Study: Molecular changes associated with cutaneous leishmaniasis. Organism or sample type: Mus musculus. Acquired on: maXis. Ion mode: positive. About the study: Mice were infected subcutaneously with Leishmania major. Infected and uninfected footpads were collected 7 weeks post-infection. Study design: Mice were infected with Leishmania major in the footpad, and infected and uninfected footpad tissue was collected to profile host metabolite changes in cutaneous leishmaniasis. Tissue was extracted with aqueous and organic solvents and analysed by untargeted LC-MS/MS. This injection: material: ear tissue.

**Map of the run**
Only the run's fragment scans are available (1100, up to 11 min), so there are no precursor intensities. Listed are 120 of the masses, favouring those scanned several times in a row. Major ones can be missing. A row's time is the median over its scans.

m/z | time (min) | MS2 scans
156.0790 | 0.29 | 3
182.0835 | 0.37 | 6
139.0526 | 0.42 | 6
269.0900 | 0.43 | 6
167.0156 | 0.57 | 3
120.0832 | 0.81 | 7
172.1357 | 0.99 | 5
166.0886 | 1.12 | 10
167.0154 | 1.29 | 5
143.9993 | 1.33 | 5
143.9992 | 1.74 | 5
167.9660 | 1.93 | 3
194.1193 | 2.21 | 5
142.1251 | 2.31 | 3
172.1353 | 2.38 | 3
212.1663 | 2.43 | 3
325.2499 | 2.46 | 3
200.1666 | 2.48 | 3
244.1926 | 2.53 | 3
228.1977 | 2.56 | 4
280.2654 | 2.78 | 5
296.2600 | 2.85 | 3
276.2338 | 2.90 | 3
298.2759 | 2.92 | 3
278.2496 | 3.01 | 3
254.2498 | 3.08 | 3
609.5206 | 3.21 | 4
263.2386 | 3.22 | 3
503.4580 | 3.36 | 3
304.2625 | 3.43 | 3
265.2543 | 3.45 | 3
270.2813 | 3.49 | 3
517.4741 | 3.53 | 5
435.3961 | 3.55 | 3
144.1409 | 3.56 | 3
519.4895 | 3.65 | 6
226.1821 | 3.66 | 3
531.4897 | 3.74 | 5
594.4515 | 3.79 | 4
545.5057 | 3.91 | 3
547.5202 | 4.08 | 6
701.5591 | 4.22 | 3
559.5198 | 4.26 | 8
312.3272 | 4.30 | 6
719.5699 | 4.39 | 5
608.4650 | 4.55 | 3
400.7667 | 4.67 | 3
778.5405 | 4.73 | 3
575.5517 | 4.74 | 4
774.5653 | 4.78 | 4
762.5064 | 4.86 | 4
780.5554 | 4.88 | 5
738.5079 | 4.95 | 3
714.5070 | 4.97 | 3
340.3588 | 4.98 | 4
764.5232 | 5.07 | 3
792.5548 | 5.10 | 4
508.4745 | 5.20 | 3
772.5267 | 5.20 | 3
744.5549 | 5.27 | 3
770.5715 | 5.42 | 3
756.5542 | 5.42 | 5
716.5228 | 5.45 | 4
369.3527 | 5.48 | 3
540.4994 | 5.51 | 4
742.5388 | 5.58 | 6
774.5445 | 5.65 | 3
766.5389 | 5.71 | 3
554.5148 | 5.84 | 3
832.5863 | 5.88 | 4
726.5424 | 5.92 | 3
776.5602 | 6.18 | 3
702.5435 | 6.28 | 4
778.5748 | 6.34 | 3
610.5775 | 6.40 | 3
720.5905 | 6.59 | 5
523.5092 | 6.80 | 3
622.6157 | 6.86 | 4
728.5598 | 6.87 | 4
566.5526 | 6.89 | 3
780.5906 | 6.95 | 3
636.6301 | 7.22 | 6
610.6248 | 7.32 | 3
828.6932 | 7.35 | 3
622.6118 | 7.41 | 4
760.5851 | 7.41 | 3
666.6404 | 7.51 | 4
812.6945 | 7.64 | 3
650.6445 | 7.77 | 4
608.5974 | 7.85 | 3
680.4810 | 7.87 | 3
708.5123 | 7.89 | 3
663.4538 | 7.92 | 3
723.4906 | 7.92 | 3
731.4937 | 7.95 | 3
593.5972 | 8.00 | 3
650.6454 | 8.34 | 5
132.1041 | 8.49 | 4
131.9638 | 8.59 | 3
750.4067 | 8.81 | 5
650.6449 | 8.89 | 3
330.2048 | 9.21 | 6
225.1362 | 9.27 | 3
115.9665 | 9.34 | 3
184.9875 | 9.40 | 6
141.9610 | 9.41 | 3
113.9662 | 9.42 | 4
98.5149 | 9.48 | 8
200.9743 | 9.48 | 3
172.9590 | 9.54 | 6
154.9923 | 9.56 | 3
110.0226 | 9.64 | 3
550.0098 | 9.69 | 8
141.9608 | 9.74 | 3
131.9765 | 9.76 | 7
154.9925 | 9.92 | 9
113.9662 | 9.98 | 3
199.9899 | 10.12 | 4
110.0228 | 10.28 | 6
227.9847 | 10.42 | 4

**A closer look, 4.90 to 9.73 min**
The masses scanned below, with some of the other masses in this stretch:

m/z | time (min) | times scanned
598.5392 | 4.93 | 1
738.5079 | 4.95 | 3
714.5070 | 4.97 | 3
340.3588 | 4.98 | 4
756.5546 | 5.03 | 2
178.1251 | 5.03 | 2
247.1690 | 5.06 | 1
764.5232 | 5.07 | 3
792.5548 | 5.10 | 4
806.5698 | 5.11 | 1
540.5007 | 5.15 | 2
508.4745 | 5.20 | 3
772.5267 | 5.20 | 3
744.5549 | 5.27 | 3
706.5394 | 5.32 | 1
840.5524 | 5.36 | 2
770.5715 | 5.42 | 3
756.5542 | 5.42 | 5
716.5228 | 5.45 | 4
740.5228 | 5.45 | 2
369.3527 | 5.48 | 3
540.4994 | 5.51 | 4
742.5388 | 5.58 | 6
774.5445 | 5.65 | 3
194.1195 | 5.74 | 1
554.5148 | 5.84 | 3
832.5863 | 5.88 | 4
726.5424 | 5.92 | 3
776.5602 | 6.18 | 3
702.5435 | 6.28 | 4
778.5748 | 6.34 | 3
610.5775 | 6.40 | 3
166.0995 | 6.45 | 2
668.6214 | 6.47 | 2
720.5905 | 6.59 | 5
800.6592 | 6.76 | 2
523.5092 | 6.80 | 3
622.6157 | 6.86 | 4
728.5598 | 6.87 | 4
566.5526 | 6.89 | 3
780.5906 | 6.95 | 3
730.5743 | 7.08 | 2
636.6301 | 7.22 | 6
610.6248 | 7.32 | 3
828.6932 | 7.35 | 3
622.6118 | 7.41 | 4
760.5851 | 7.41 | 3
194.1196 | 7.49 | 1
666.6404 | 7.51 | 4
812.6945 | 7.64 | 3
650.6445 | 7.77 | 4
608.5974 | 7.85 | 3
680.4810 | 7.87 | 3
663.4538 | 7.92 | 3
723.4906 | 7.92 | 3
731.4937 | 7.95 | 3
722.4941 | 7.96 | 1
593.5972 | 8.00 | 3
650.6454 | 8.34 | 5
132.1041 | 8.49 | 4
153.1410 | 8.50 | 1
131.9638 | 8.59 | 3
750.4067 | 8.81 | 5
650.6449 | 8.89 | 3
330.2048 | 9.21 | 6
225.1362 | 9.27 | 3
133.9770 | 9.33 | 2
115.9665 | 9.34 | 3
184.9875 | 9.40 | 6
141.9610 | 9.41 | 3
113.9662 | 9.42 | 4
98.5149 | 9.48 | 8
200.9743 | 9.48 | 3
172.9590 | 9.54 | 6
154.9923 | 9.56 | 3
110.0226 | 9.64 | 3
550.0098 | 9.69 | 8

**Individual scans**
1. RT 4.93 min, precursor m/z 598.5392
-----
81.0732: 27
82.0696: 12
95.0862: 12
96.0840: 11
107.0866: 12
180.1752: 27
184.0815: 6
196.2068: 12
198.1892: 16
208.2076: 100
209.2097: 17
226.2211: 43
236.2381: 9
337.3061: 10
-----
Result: Tentative composition C36H72NO5+.
Peaks:
- 236.2381 C16H30N+
- 208.2076 C14H26N+
- 196.2068 C13H26N+
- 180.1752 C12H22N+
- 107.0866 C8H11+
- 95.0862 C7H11+

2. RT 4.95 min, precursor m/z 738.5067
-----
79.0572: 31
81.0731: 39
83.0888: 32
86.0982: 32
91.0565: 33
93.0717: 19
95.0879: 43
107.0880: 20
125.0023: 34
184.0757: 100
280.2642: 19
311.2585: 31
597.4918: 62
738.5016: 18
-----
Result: The ion is C41H73NO8P+.

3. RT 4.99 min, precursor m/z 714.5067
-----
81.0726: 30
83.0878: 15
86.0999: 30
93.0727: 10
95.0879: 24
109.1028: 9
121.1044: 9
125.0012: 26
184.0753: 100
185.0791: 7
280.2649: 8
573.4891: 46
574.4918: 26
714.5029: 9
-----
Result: Tentative composition C39H73NO8P+.
Peaks:
- 714.5029 C39H73NO8P+ (precursor)
- 573.4891 C37H65O4+
- 280.2649 C18H34NO+
- 184.0753 C12H10NO+
- 125.0012 C2H6O4P+

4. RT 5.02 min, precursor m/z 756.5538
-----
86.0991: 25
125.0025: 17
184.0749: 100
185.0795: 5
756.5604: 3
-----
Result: Lipid: PC 34:3 (C42H78NO8P, [M+H]+). Sum composition; the individual chains are not resolved.

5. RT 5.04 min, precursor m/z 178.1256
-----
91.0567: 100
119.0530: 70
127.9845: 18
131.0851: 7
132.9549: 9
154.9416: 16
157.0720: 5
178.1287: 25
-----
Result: Precursor loses C3H9N to 119.0530. Formula candidates: C8H20NOS+, score 0.46. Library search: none.

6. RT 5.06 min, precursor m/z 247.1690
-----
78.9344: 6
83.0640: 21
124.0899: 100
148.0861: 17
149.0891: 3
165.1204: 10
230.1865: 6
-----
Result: Tentative composition C12H19N6+. This scan alone may not settle the call. Some main peaks are unassigned, so the spectrum may be mixed.

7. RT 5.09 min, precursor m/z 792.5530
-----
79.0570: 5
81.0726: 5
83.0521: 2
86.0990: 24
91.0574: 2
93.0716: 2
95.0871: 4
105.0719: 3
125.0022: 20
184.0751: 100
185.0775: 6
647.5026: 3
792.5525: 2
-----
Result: Formula only (level 4): ion C45H79NO8P+; adduct uncertain.

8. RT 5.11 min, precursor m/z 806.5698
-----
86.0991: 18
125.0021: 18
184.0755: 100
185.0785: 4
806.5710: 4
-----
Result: Lipid: PC 38:6 (C46H80NO8P, [M+H]+). Only the total of carbons and double bonds is known.
Peaks:
- 184.0755 C12H10NO+

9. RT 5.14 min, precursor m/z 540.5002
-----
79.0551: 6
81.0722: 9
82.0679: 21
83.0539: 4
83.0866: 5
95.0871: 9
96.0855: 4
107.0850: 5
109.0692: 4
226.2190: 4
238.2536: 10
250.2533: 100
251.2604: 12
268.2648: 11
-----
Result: The ion is C33H66NO4+.
Peaks:
- 268.2648 C17H34NO+
- 250.2533 C17H32N+
- 238.2536 C16H32N+
- 107.0850 C8H11+
- 83.0866 C6H11+
- 79.0551 C6H7+

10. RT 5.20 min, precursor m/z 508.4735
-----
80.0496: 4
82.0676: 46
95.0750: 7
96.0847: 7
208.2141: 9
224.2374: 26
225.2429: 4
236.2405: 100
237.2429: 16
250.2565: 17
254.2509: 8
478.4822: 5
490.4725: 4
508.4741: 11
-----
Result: The ion is C32H62NO3+. This scan alone may not settle the call. Some main peaks are unassigned, so the spectrum may be mixed.

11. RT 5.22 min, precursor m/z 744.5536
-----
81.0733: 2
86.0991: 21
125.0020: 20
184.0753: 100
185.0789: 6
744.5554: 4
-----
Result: The ion is C41H79NO8P+. Likely class: Glycerophospholipids.
Peaks:
- 744.5554 C41H79NO8P+ (precursor)
- 184.0753 C12H10NO+

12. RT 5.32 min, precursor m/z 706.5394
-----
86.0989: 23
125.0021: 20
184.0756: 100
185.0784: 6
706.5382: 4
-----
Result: Fragments are those of a phosphatidylcholine. Mass fits PC 30:0, C38H76NO8P, as [M+H]+. Only the total of carbons and double bonds is known.
Peaks:
- 706.5382 C38H77NO8P+ (precursor)
- 184.0756 C12H10NO+

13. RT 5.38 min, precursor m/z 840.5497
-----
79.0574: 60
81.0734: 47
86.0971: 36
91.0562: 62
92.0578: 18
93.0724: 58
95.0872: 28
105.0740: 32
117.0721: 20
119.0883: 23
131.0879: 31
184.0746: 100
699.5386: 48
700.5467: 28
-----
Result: The ion is C49H79NO8P+. Some main peaks are unassigned, so the spectrum may be mixed.

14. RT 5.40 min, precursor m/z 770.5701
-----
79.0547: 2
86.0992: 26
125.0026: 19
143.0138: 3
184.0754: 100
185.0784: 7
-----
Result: The ion is C43H81NO8P+.
Peaks:
- 184.0754 C12H10NO+

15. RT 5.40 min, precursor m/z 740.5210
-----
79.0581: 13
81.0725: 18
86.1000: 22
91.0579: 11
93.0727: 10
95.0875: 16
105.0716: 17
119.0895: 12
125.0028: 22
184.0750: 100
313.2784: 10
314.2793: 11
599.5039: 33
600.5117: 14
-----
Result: The ion is C41H75NO8P+.
Peaks:
- 600.5117 C35H71NO4P+
- 599.5039 C39H67O4+

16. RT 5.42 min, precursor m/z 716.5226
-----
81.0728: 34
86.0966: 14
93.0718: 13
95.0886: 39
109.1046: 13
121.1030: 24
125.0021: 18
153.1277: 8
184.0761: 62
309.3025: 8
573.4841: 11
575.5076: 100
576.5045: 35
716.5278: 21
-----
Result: The ion is C39H75NO8P+. Likely class: Glycerophospholipids.
Peaks:
- 716.5278 C39H75NO8P+ (precursor)
- 575.5076 C37H67O4+
- 184.0761 C12H10NO+
- 153.1277 C10H17O+
- 86.0966 C5H12N+

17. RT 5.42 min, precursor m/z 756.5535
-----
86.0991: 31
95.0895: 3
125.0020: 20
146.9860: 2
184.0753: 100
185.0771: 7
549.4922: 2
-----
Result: Lipid PC 34:3 (C42H78NO8P, [M+H]+); chains and positions are not fixed.
Peaks:
- 184.0753 C12H10NO+

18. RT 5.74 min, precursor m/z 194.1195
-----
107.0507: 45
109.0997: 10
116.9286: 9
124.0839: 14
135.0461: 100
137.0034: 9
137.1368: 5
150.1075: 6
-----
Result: Precursor loses C3H9N to 135.0461. Small ions: 107.0507 C7H7O+. Formula: undetermined. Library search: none.

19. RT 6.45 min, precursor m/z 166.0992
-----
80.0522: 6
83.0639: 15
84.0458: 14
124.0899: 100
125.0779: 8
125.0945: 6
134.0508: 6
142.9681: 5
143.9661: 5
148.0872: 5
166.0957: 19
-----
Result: Precursor loses C2H2O to 124.0899. Small ions: 84.0458 C4H6NO+. Formula candidates: C6H17NO2P+, score 0.12. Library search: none.

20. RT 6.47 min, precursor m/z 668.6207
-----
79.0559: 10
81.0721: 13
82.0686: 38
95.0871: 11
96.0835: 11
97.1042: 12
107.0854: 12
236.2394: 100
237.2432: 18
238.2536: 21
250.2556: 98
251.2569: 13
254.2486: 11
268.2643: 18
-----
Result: Small ions: 107.0854 C8H11+. Formula: undetermined. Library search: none.

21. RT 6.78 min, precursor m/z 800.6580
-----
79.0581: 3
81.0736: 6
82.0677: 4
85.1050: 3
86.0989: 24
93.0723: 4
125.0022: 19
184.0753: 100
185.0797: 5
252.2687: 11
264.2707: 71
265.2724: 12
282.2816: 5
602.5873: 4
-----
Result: Formula: undetermined. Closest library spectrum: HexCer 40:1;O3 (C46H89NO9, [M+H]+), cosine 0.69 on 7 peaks; too weak to name it.

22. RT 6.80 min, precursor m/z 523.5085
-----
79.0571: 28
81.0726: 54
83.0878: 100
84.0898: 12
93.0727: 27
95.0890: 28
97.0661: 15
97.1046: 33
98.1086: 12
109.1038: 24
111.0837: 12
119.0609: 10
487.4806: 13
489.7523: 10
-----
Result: Tentative composition C34H67O3+. Some main peaks are unassigned, so the spectrum may be mixed.

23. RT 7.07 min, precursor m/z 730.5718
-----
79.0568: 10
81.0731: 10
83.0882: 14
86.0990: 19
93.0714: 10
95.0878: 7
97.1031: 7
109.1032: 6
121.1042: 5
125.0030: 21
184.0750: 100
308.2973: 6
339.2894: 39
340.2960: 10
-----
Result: The ion is C41H81NO7P+. This scan alone may not settle the call.
Peaks:
- 339.2894 C21H39O3+
- 308.2973 C20H38NO+

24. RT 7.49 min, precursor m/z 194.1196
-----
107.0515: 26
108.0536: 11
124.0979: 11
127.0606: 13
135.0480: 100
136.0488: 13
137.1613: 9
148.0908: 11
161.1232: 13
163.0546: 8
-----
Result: Formula candidates: C8H20NO2S+, score 0.15. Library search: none.

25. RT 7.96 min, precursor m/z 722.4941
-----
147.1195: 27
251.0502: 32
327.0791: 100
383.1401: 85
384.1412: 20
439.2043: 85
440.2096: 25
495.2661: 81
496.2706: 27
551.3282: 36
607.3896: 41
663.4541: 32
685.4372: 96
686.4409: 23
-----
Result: Tentative composition C37H73NO10P+.

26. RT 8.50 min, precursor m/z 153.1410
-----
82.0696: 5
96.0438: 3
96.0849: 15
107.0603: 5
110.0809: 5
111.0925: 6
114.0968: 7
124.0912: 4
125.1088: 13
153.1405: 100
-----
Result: Precursor loses C2H4 to 125.1088. Small ions: 125.1088 C7H13N2+, 111.0925 C6H11N2+. Formula: undetermined. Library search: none.

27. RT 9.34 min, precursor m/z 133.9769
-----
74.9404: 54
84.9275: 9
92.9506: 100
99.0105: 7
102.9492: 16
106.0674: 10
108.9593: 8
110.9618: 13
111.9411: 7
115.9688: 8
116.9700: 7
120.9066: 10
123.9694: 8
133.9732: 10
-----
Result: Reads as inorganic or metal-containing ion.

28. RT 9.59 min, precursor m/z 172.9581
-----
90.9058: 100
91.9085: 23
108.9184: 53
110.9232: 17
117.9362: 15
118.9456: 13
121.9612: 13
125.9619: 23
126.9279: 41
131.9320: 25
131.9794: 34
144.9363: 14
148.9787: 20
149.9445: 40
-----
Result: Reads as inorganic or metal-containing ion. This scan alone may not settle the call.

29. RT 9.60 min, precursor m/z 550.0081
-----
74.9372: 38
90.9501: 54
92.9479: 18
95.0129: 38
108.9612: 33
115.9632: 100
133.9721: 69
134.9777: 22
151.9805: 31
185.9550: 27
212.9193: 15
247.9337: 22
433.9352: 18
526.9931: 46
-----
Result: Small ions: 95.0129 C5H3O2+. Formula: undetermined. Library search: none.

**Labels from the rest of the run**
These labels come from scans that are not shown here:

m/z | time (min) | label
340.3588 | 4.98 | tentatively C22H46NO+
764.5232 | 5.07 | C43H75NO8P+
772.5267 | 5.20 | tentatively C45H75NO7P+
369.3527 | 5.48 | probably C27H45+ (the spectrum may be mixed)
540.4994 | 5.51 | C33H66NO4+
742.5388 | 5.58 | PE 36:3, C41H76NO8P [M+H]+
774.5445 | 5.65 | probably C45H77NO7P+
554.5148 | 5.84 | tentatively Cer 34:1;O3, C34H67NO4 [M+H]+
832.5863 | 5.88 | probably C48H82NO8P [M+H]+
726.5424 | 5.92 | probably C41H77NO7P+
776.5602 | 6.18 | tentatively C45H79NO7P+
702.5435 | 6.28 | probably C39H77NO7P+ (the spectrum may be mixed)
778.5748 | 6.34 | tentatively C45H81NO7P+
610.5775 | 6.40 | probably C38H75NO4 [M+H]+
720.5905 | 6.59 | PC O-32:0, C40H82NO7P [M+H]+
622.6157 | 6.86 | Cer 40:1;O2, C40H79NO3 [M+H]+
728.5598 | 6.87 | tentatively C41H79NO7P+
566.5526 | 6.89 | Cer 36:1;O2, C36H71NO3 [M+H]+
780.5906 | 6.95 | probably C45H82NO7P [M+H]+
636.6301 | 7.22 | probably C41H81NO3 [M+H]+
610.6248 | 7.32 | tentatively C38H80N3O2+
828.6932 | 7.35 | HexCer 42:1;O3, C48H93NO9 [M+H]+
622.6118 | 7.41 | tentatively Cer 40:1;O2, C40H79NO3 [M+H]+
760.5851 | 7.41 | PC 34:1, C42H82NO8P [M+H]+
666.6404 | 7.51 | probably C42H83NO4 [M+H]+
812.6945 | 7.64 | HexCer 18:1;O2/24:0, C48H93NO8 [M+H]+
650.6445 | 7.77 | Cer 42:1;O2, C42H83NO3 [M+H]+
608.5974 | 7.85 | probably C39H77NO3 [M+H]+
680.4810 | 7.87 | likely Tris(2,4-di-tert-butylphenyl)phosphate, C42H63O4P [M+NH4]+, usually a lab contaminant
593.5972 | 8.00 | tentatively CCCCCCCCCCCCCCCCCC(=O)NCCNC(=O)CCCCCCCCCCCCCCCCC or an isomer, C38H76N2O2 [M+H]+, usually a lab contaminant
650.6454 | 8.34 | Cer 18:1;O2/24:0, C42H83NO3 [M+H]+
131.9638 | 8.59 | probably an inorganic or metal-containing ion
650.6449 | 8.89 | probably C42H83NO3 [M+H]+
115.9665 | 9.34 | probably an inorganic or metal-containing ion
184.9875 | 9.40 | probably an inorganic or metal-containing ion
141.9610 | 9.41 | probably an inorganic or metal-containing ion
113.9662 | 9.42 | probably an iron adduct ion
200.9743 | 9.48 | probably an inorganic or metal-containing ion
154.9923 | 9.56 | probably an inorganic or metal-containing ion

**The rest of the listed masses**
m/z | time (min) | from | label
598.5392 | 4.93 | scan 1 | tentatively C36H72NO5+
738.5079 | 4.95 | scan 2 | probably C41H73NO8P+
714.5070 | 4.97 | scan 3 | tentatively C39H73NO8P+
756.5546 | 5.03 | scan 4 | PC 34:3, C42H78NO8P [M+H]+
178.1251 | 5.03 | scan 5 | no label
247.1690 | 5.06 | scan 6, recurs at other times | tentatively C12H19N6+ (the spectrum may be mixed) (perhaps background, or a peak's tail)
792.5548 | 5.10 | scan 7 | C45H79NO8P+
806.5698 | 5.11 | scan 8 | PC 38:6, C46H80NO8P [M+H]+
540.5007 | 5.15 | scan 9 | C33H66NO4+
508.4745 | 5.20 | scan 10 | probably C32H62NO3+ (the spectrum may be mixed)
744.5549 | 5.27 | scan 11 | C41H79NO8P+
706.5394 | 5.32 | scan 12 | PC 30:0, C38H76NO8P [M+H]+
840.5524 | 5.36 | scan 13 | probably C49H79NO8P+ (the spectrum may be mixed)
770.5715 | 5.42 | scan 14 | C43H81NO8P+
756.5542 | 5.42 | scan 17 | PC 34:3, C42H78NO8P [M+H]+
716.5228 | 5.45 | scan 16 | C39H75NO8P+
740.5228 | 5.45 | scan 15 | C41H75NO8P+
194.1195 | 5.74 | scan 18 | no label
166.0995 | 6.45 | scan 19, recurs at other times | no label (perhaps background, or a peak's tail)
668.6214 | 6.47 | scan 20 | no label
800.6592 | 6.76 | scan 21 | no label
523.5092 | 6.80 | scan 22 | tentatively C34H67O3+ (the spectrum may be mixed)
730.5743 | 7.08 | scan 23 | probably C41H81NO7P+
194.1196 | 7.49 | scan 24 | no label
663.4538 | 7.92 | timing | probably [M+H]+ of the molecule that gives 680.4810 (likely Tris(2,4-di-tert-butylphenyl)phosphate), usually a lab contaminant
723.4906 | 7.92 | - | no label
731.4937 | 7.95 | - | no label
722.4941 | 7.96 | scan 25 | tentatively C37H73NO10P+
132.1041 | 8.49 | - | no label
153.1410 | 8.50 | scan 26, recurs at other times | no label (perhaps background, or a peak's tail)
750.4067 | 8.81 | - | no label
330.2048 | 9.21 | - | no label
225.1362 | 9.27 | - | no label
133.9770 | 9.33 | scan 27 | probably an inorganic or metal-containing ion
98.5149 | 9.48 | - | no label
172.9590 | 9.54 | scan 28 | probably an inorganic or metal-containing ion
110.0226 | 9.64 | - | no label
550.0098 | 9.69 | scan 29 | no label

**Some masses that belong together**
- At 7.87 min, 2 masses probably come from one molecule, likely Tris(2,4-di-tert-butylphenyl)phosphate (C42H63O4P), usually a lab contaminant: 680.4810 [M+NH4]+ and 663.4538 [M+H]+.